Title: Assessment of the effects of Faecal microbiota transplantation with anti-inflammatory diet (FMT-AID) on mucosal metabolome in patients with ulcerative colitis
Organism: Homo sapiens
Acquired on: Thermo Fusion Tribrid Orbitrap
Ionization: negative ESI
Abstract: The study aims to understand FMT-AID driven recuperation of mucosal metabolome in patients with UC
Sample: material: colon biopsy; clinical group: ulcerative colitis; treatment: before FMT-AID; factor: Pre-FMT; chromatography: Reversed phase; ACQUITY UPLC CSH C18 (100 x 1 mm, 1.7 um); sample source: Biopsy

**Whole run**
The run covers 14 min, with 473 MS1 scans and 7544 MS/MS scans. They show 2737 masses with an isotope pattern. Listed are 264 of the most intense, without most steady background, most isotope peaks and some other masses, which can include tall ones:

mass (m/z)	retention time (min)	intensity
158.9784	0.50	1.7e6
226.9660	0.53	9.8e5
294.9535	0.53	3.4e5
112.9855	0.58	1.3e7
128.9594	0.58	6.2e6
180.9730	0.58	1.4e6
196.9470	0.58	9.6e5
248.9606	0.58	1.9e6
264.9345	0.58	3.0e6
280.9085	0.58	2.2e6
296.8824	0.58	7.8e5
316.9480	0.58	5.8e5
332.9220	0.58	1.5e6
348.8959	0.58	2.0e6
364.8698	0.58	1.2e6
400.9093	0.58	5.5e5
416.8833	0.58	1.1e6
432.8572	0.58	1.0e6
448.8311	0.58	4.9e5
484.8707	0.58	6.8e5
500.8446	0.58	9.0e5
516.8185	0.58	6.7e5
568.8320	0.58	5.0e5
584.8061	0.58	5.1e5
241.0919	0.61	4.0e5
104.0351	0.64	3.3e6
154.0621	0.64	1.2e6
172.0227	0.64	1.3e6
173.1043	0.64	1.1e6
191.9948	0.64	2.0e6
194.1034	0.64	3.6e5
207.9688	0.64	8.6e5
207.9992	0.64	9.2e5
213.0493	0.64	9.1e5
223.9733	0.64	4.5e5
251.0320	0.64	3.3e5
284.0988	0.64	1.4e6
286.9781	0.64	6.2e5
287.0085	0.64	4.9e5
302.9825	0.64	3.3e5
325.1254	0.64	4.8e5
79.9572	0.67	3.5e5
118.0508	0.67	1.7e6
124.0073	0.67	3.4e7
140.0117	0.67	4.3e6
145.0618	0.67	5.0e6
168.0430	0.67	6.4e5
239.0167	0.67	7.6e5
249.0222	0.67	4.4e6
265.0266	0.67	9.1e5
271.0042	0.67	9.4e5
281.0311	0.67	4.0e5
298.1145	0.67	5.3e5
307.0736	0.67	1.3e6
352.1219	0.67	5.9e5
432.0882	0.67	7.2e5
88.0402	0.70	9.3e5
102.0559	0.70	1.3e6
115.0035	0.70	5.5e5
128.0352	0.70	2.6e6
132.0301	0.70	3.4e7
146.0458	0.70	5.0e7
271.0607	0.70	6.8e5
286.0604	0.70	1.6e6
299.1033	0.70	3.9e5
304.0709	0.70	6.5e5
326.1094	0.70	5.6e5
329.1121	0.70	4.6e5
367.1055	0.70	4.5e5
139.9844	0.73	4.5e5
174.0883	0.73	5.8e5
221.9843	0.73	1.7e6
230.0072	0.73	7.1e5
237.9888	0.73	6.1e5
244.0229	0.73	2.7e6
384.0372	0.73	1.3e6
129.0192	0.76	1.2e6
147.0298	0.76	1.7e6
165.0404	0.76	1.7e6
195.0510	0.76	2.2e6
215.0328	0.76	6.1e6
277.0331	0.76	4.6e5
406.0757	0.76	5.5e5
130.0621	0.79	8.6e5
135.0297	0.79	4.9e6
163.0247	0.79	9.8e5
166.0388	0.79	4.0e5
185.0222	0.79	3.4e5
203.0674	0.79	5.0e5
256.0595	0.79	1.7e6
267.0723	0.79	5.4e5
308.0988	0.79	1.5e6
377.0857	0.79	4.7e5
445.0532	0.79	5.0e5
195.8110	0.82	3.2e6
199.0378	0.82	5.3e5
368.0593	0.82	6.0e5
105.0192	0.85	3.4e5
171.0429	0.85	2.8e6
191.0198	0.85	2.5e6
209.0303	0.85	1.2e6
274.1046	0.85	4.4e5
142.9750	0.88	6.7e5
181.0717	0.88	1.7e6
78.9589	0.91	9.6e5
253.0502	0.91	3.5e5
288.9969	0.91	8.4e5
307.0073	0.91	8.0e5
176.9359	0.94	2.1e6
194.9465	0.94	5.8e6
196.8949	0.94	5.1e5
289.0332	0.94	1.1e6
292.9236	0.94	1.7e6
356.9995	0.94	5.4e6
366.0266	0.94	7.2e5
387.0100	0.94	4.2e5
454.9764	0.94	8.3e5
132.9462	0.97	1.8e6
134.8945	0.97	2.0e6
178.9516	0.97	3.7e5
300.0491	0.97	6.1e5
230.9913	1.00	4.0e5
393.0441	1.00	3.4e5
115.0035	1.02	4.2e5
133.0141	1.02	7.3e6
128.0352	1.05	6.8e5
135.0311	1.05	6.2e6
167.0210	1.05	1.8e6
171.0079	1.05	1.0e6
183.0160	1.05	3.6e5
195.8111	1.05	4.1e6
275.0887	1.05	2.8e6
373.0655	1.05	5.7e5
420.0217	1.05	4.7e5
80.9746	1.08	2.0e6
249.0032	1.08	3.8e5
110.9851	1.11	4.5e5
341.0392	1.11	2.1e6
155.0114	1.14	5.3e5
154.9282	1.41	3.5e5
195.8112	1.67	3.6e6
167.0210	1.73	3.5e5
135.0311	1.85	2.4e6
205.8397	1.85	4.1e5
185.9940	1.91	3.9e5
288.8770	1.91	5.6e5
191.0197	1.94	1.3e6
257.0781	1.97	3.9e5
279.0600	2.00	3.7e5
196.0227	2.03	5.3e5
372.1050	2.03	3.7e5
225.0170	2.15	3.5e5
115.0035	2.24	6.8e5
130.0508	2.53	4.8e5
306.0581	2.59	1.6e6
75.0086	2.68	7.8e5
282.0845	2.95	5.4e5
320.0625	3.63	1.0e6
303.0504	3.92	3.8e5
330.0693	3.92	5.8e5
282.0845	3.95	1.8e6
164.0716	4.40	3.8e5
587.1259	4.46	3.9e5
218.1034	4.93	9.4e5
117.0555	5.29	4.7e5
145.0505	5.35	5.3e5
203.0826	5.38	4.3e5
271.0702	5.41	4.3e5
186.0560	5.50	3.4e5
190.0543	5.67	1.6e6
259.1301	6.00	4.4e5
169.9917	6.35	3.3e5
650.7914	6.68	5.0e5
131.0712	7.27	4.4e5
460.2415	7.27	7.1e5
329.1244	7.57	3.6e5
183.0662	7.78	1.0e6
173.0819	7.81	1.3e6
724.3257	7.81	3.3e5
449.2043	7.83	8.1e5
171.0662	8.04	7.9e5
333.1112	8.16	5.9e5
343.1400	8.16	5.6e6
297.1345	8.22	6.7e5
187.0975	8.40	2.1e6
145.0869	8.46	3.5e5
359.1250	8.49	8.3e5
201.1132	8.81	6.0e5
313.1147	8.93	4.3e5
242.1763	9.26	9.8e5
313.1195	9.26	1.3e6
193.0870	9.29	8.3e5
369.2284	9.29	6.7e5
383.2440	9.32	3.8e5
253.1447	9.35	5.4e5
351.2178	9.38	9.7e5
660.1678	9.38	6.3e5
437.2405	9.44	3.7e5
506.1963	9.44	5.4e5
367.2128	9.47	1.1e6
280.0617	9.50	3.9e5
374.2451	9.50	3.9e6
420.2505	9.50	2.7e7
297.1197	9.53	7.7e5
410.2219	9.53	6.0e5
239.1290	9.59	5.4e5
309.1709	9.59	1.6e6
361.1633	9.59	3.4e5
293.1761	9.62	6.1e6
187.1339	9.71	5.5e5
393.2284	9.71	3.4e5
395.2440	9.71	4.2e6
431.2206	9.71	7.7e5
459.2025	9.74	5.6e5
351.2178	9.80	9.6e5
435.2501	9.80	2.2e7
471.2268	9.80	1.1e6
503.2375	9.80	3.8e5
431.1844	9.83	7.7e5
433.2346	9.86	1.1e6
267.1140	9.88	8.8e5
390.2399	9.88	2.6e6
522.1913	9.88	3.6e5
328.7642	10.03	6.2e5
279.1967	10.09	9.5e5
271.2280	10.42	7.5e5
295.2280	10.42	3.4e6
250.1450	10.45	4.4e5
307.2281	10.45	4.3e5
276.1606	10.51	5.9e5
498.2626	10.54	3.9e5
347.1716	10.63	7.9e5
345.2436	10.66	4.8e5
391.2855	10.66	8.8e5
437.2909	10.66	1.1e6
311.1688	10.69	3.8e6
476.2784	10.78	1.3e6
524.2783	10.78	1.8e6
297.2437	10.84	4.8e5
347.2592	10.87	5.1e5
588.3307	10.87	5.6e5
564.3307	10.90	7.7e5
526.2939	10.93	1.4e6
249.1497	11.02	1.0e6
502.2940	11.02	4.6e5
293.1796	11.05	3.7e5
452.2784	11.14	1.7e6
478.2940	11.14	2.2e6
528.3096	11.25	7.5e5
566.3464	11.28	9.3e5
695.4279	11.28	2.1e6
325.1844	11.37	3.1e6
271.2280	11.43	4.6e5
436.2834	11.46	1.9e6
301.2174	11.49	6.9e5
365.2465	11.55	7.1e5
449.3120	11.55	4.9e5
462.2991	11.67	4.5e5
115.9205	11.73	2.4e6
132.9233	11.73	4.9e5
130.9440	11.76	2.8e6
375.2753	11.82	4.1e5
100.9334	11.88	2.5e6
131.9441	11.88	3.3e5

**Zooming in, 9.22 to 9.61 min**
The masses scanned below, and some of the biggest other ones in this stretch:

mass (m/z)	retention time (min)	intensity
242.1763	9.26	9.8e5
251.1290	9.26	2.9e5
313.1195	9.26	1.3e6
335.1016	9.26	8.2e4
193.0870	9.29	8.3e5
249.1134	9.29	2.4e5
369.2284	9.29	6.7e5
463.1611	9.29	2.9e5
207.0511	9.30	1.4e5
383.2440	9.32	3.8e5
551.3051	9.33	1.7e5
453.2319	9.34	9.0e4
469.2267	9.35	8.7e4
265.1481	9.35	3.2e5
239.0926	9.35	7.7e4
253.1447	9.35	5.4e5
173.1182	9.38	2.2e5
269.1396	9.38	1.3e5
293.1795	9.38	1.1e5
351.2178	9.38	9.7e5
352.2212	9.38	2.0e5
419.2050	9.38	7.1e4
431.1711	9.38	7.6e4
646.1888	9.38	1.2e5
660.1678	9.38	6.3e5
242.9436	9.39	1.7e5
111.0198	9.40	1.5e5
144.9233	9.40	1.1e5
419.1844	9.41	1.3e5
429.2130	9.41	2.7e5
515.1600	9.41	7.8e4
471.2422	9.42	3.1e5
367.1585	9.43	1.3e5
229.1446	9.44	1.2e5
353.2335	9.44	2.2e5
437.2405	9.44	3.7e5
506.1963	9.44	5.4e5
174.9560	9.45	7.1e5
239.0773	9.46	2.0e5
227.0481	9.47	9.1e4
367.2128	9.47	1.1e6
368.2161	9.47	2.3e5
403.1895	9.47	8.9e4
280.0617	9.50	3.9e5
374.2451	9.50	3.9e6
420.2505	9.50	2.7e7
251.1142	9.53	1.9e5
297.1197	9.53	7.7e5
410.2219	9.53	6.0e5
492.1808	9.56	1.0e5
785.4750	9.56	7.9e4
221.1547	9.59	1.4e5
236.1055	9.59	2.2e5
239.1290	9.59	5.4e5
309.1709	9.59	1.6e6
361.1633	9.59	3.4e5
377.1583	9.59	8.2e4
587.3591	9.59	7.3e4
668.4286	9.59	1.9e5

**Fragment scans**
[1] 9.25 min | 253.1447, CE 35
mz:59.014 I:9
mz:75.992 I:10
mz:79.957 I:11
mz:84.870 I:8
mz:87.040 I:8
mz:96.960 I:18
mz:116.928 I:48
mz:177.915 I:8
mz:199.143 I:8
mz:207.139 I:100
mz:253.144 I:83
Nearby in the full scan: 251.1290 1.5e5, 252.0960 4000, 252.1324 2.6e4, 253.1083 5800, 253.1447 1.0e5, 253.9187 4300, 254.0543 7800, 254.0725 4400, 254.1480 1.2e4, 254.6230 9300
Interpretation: Ion formula C14H21O4-; adduct and structure open. Estimated probability 0.99.
Assigned peaks: 59.014: C2H3O2- loss of C12H18O2; 207.139: C13H19O2- loss of CH2O2; 253.144: C14H21O4- (precursor)

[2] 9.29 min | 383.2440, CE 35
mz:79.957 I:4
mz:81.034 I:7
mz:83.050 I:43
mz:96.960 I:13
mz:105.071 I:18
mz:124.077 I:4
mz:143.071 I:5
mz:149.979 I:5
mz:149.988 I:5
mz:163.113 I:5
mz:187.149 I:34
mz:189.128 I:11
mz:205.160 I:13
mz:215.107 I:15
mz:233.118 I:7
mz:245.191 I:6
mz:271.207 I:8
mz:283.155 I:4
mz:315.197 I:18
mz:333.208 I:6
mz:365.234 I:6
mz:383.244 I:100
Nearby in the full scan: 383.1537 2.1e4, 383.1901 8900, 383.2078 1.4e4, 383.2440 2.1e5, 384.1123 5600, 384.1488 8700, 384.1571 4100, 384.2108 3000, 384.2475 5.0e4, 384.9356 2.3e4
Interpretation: Ion formula C21H35O6-; adduct and structure open. Estimated probability 0.99. Likely class: Fatty Acyls.
Assigned peaks: 81.034: C5H5O-; 83.050: C5H7O-; 105.071: C8H9-; 143.071: C7H11O3-; 163.113: C11H15O-; 187.149: C14H19- loss of C7H16O6; 189.128: C13H17O- loss of C8H18O5; 205.160: C14H21O- loss of C7H14O5; 245.191: C17H25O- loss of C4H10O5; 271.207: C19H27O-; 283.155: C15H23O5- loss of C6H12O; 315.197: C20H27O3-; 383.244: C21H35O6- (precursor)

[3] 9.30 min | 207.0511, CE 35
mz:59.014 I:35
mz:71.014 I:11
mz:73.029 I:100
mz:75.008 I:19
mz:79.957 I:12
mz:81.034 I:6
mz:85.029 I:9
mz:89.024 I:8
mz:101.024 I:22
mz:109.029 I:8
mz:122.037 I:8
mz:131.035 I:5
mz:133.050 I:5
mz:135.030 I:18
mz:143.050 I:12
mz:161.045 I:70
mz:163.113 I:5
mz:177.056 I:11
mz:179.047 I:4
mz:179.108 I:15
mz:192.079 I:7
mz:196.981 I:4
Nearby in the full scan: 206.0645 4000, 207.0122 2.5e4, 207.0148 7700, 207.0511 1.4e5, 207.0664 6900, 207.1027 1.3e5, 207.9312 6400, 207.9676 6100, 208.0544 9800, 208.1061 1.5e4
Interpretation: Ion formula C7H11O7-; adduct and structure open. Estimated probability 1.00.
Assigned peaks: 59.014: C2H3O2- loss of C5H8O5; 71.014: C3H3O2- loss of C4H8O5; 73.029: C3H5O2- loss of C4H6O5; 75.008: C2H3O3- loss of C5H8O4; 81.034: C5H5O- loss of C2H6O6; 85.029: C4H5O2- loss of C3H6O5; 89.024: C3H5O3- loss of C4H6O4; 101.024: C4H5O3- loss of C3H6O4; 109.029: C6H5O2-; 131.035: C5H7O4- loss of C2H4O3; 133.050: C5H9O4- loss of C2H2O3; 135.030: C4H7O5- loss of C3H4O2; 161.045: C6H9O5- loss of CH2O2

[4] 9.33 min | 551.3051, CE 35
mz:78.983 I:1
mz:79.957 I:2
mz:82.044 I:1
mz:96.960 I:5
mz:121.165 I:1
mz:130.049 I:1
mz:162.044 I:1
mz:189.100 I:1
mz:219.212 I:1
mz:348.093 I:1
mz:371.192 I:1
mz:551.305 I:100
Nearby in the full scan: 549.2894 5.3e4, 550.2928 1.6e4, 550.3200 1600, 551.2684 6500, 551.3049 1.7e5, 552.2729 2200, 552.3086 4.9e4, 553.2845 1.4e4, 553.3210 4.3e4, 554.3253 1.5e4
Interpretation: Formula candidates: C24H48N4O6PS- 0.23.

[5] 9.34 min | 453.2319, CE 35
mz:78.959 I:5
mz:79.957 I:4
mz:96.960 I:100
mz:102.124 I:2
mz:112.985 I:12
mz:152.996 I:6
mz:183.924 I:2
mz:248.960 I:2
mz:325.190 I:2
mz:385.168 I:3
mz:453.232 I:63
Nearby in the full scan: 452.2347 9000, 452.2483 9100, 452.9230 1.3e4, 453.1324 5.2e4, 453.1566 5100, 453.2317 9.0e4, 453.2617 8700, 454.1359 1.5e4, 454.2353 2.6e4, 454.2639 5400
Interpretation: Ion C24H37O6S-, likely [M-H-H2O]- of C24H40O7S; structure open. Another ion of the same compound would help confirm this. Estimated probability 0.86.
Assigned peaks: 96.960: HO4S-; 453.232: C24H37O6S- (precursor)

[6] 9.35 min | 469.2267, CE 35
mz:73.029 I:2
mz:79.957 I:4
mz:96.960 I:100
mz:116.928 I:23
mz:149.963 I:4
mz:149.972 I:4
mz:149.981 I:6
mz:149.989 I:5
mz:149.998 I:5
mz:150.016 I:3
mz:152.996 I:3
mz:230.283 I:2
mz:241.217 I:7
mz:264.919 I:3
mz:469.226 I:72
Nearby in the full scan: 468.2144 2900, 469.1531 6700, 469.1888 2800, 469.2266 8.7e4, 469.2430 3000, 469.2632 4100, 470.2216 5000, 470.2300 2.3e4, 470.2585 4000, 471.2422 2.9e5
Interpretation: Ion C24H37O7S-, likely [M-H]- of C24H38O7S; structure open. Estimated probability 0.85.
Assigned peaks: 96.960: HO4S-; 241.217: C15H29O2-; 469.226: C24H37O7S- (precursor)

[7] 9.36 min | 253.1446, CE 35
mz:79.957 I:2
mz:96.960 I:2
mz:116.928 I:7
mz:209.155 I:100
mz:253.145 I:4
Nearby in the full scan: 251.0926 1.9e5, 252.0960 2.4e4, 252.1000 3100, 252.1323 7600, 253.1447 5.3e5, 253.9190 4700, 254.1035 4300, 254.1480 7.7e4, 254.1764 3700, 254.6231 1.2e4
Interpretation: Ion formula C14H21O4-; adduct and structure open. A better scan would help confirm this. Estimated probability 0.98.
Assigned peaks: 209.155: C13H21O2- loss of CO2; 253.145: C14H21O4- (precursor)

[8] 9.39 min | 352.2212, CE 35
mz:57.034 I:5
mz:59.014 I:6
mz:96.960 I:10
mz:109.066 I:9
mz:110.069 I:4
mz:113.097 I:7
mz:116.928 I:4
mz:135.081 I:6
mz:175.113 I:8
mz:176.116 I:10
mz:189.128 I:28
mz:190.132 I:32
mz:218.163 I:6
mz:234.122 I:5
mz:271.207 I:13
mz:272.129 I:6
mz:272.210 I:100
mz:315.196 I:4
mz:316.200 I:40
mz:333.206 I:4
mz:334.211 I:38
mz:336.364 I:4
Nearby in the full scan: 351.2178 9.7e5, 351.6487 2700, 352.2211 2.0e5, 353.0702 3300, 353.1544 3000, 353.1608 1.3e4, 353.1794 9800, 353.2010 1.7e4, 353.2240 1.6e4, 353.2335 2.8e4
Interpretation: Ion formula C20H31O5-; adduct and structure open. The selected precursor is its M+1 isotope peak.

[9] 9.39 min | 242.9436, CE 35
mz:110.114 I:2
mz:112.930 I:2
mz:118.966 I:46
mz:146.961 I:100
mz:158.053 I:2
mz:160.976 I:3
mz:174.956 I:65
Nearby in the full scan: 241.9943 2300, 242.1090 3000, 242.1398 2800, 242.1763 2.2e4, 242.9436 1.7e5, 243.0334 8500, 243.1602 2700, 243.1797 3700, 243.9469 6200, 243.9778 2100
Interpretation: Reads as inorganic or metal-containing ion. Estimated probability 0.80.

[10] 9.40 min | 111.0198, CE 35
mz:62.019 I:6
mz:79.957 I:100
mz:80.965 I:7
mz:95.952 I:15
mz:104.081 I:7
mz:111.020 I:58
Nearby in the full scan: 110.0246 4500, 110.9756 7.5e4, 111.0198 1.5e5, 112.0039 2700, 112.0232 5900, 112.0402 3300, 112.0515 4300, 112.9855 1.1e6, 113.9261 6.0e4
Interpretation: Tentative composition C4H3N2O2-. A better scan would help confirm this.

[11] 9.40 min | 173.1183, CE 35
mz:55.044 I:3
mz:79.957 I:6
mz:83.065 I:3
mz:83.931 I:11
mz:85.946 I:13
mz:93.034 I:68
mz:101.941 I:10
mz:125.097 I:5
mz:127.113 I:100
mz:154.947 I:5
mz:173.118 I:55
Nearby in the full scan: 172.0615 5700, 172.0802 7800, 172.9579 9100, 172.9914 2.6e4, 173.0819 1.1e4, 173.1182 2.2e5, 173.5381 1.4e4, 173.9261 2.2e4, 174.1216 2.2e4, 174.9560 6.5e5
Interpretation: Ion formula C9H17O3-; adduct and structure open. Estimated probability 0.99.
Assigned peaks: 93.034: C6H5O-; 125.097: C8H13O- loss of CH4O2; 127.113: C8H15O- loss of CH2O2; 173.118: C9H17O3- (precursor)

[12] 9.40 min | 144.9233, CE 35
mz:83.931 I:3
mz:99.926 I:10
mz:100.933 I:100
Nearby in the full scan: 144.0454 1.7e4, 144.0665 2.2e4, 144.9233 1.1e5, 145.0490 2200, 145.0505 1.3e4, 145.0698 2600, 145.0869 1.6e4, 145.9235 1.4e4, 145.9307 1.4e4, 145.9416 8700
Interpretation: Reads as inorganic or metal-containing ion. Estimated probability 0.80.

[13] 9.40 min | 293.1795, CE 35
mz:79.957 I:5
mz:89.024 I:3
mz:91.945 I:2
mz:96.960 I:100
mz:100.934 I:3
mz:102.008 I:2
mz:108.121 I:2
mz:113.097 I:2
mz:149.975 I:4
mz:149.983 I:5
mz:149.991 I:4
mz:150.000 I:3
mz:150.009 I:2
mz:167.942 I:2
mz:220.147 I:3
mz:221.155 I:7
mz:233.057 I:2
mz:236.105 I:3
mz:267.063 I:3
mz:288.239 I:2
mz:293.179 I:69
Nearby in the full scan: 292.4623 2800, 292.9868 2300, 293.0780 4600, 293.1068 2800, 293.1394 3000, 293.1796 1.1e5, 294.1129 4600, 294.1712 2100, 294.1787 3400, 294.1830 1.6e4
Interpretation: Likely Myristyl sulfate, CCCCCCCCCCCCCCOS(=O)(=O)O or a close isomer (C14H30O4S, [M-H]-). A better scan would help confirm this. Estimated probability 0.75.
Assigned peaks: 96.960: HO4S- loss of C14H28; 221.155: C14H21O2-; 293.179: C14H29O4S- (precursor)

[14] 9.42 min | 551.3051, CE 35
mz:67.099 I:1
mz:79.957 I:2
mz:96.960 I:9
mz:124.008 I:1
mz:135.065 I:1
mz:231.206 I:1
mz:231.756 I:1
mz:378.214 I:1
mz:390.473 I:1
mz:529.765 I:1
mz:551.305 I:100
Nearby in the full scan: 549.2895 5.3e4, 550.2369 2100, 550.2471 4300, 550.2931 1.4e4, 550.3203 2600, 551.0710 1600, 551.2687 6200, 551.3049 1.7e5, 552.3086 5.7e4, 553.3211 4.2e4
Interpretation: Tentative composition C30H47O7S-. Estimated probability 0.57.
Assigned peaks: 96.960: HO4S-; 551.305: C30H47O7S- (precursor)
Ranked candidates for C30H48O7S [M-H]-: CC1(C)CCC2(C(=O)O)C(O)CC3(C)C(=CCC4C5(C)CCC(OS(=O)(=O)O)C(C)(C)C5CCC43C)C2C1, p=46%; none of these, p=54%

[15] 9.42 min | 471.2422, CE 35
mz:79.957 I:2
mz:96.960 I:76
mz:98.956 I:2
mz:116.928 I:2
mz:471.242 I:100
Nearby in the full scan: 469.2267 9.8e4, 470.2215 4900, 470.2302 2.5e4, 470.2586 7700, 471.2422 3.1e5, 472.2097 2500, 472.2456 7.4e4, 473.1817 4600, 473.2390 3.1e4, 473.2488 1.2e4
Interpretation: Ion C24H39O7S-, likely [M-H]- of C24H40O7S; structure open. Estimated probability 0.97.
Assigned peaks: 96.960: HO4S-; 471.242: C24H39O7S- (precursor)
Ranked candidates for C24H40O7S [M-H]-: 3-Ketopetromyzonol sulfate, CC(CCCOS(=O)(=O)O)C1CCC2C3C(O)CC4CC(=O)CCC4(C)C3CC(O)C12C, p=14%; deoxycholic acid 12-sulfate, CC(CCC(=O)O)C1CCC2C3CCC4CC(O)CCC4(C)C3CC(OS(=O)(=O)O)C12C, p=4%; Chenodeoxycholic acid sulfate, CC(CCC(=O)O)C1CCC2C3C(OS(=O)(=O)O)CC4CC(O)CCC4(C)C3CCC12C, p=4%; Ursodeoxycholic acid 3-sulfate, CC(CCC(=O)O)C1CCC2C3C(O)CC4CC(OS(=O)(=O)O)CCC4(C)C3CCC12C, p=4%; deoxycholic acid sulfate, CC(CCC(=O)OS(=O)(=O)O)C1CCC2C3C(O)CC4CCCCC4(C)C3CC(O)C12C, p=4%; none of these, p=70%

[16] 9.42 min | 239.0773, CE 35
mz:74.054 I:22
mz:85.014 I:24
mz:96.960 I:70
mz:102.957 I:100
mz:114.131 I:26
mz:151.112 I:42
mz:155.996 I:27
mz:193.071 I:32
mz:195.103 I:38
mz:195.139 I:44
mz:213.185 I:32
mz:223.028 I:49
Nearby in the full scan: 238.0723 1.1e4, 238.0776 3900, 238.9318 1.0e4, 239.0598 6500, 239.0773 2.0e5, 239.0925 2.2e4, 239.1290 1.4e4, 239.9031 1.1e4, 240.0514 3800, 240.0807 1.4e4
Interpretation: Tentative composition C8H15O8-. Much of the strong signal is not assigned to this ion.

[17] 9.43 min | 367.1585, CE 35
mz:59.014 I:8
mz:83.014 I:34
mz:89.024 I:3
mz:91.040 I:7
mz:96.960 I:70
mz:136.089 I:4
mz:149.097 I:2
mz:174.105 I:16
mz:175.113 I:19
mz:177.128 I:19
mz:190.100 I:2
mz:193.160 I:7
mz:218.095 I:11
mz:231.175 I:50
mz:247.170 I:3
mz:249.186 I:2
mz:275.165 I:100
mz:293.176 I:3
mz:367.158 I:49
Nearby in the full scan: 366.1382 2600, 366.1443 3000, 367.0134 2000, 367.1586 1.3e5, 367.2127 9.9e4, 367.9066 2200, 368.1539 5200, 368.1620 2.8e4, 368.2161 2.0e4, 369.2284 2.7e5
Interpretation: Tentatively dehydroepiandrosterone sulfate, CC12CCC3C(CC=C4CC(OS(=O)(=O)O)CCC43C)C1CCC2=O (C19H28O5S, [M-H]-). Estimated probability 0.58. Likely class: Steroids and steroid derivatives.
Assigned peaks: 59.014: C2H3O2-; 83.014: C4H3O2-; 91.040: C3H7O3-; 96.960: HO4S-; 174.105: C12H14O-•; 175.113: C12H15O- loss of C7H12O4S; 177.128: C12H17O- loss of C7H10O4S; 193.160: C13H21O- loss of C6H6O4S; 218.095: C13H14O3-•; 231.175: C16H23O- loss of C3H4O4S; 275.165: C17H23O3- loss of C2H4O2S; 367.158: C19H27O5S- (precursor)
Ranked candidates for C19H28O5S [M-H]-: dehydroepiandrosterone sulfate, CC12CCC3C(CC=C4CC(OS(=O)(=O)O)CCC43C)C1CCC2=O, p=58%; CC1CC2C(CC=C3CC(OS(=O)(=O)O)CCC32C)C2CCC(=O)C12, p=8%; none of these, p=34%

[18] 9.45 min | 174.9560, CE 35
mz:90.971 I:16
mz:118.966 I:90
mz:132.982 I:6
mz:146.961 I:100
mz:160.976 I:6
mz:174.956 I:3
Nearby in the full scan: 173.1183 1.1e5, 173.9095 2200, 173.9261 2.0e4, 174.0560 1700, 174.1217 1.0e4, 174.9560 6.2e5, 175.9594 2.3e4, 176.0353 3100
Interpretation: Reads as calcium adduct ion (CaC3H3O6-). Estimated probability 0.89.

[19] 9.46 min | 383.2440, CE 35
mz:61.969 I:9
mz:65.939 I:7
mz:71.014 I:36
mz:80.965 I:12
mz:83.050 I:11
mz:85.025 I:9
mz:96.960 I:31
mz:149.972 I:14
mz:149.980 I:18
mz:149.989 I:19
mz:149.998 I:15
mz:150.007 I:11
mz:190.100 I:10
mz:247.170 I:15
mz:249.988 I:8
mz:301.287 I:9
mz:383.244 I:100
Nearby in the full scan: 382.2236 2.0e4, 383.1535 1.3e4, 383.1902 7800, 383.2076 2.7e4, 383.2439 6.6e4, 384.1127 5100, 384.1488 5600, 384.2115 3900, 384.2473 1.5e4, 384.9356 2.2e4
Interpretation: Tentative composition C21H35O6-.

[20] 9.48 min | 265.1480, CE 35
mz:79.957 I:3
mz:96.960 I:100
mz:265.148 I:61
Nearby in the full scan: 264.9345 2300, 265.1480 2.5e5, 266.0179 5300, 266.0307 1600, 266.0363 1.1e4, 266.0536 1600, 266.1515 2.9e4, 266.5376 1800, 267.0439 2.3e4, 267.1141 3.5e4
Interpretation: Likely Dodecyl sulfate, CCCCCCCCCCCCOS(=O)(=O)O or a close isomer (C12H26O4S, [M-H]-). Estimated probability 0.73. Likely class: Organic sulfuric acids and derivatives.
Assigned peaks: 96.960: HO4S- loss of C12H24; 265.148: C12H25O4S- (precursor)

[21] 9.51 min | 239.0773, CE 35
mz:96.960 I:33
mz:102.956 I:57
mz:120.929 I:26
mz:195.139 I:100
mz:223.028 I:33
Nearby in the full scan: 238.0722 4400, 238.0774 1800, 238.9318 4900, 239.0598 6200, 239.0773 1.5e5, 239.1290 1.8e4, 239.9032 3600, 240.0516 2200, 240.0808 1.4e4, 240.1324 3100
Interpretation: Tentative composition C8H15O8-. A better scan would help confirm this. Much of the strong signal is not assigned to this ion.

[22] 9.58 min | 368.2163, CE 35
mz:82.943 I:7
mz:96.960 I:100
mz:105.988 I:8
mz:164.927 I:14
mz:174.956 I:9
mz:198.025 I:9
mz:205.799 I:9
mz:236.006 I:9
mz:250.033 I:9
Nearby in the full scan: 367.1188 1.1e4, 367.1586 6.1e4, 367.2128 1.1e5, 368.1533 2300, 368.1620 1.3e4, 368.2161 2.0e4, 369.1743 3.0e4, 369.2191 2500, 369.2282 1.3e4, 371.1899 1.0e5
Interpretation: Tentative composition C20H31O6-. The selected precursor is its M+1 isotope peak.

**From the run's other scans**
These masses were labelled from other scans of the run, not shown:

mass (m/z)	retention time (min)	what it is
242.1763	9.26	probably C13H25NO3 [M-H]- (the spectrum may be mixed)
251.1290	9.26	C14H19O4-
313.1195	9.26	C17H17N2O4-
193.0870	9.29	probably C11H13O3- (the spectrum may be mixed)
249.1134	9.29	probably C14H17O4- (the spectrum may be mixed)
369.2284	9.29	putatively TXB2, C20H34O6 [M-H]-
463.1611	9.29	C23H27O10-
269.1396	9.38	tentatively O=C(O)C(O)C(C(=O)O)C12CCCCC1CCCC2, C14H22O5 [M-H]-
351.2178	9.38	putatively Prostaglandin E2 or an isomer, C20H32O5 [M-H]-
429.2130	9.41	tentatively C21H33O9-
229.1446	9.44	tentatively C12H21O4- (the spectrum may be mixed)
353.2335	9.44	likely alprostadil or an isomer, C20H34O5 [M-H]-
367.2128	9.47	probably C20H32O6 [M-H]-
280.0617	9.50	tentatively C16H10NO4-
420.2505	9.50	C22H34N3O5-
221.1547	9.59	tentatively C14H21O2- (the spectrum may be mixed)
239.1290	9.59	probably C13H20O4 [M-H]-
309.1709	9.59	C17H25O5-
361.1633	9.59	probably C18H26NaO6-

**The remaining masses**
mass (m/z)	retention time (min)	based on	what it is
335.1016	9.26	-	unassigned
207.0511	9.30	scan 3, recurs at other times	C7H11O7- (perhaps background, or a peak's tail)
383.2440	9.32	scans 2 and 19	C21H35O6-
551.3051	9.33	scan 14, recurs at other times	tentatively C30H47O7S- (perhaps background, or a peak's tail)
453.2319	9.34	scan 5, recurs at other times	probably C24H40O7S [M-H-H2O]- (perhaps background, or a peak's tail)
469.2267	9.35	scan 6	probably C24H38O7S [M-H]-
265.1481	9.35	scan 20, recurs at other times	likely Dodecyl sulfate or an isomer, C12H26O4S [M-H]-, usually a lab contaminant (perhaps background, or a peak's tail)
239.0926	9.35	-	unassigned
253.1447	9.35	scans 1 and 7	C14H21O4-
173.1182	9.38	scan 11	C9H17O3-
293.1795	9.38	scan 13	likely Myristyl sulfate or an isomer, C14H30O4S [M-H]-, usually a lab contaminant
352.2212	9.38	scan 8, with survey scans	probably an isotope peak of 351.2178
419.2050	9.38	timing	probably [M-H+HCOONa]- of the molecule that gives 351.2178 (putatively Prostaglandin E2 or an isomer)
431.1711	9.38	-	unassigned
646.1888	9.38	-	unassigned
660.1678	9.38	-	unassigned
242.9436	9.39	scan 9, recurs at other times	probably an inorganic or metal-containing ion (perhaps background, or a peak's tail)
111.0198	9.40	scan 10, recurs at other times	tentatively C4H3N2O2- (perhaps background, or a peak's tail)
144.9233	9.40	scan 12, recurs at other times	probably an inorganic or metal-containing ion (perhaps background, or a peak's tail)
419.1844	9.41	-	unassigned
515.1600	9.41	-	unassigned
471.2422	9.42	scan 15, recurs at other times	probably C24H40O7S [M-H]- (perhaps background, or a peak's tail)
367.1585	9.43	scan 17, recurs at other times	tentatively dehydroepiandrosterone sulfate, C19H28O5S [M-H]- (perhaps background, or a peak's tail)
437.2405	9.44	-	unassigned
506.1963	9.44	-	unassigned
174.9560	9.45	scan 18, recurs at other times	probably a calcium adduct ion (perhaps background, or a peak's tail)
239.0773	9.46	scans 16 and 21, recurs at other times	tentatively C8H15O8- (the spectrum may be mixed) (perhaps background, or a peak's tail)
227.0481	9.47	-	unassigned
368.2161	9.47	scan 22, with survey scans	probably an isotope peak of 367.2128
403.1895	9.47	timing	probably [M+Cl]- of the molecule that gives 367.2128 (C20H32O6)
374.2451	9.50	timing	probably [M-H]- of the molecule that gives 420.2505 (C21H33N3O3)
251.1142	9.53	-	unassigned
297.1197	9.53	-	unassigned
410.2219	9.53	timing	probably [M+Cl]- of the molecule that gives 420.2505 (C21H33N3O3)
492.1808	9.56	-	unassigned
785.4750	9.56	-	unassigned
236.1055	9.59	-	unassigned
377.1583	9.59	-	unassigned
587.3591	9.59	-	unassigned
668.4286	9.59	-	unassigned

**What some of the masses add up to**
- At 9.38 min, 2 masses probably come from one molecule, putatively Prostaglandin E2 or an isomer (C20H32O5): 351.2178 [M-H]- and 419.2050 [M-H+HCOONa]-.
- At 9.47 min, 2 masses probably come from one molecule, C20H32O6: 367.2128 [M-H]- and 403.1895 [M+Cl]-.
- At 9.50 min, 3 masses probably come from one molecule, C21H33N3O3: 420.2505 [M+HCOO]-, 374.2451 [M-H]- and 410.2219 [M+Cl]-.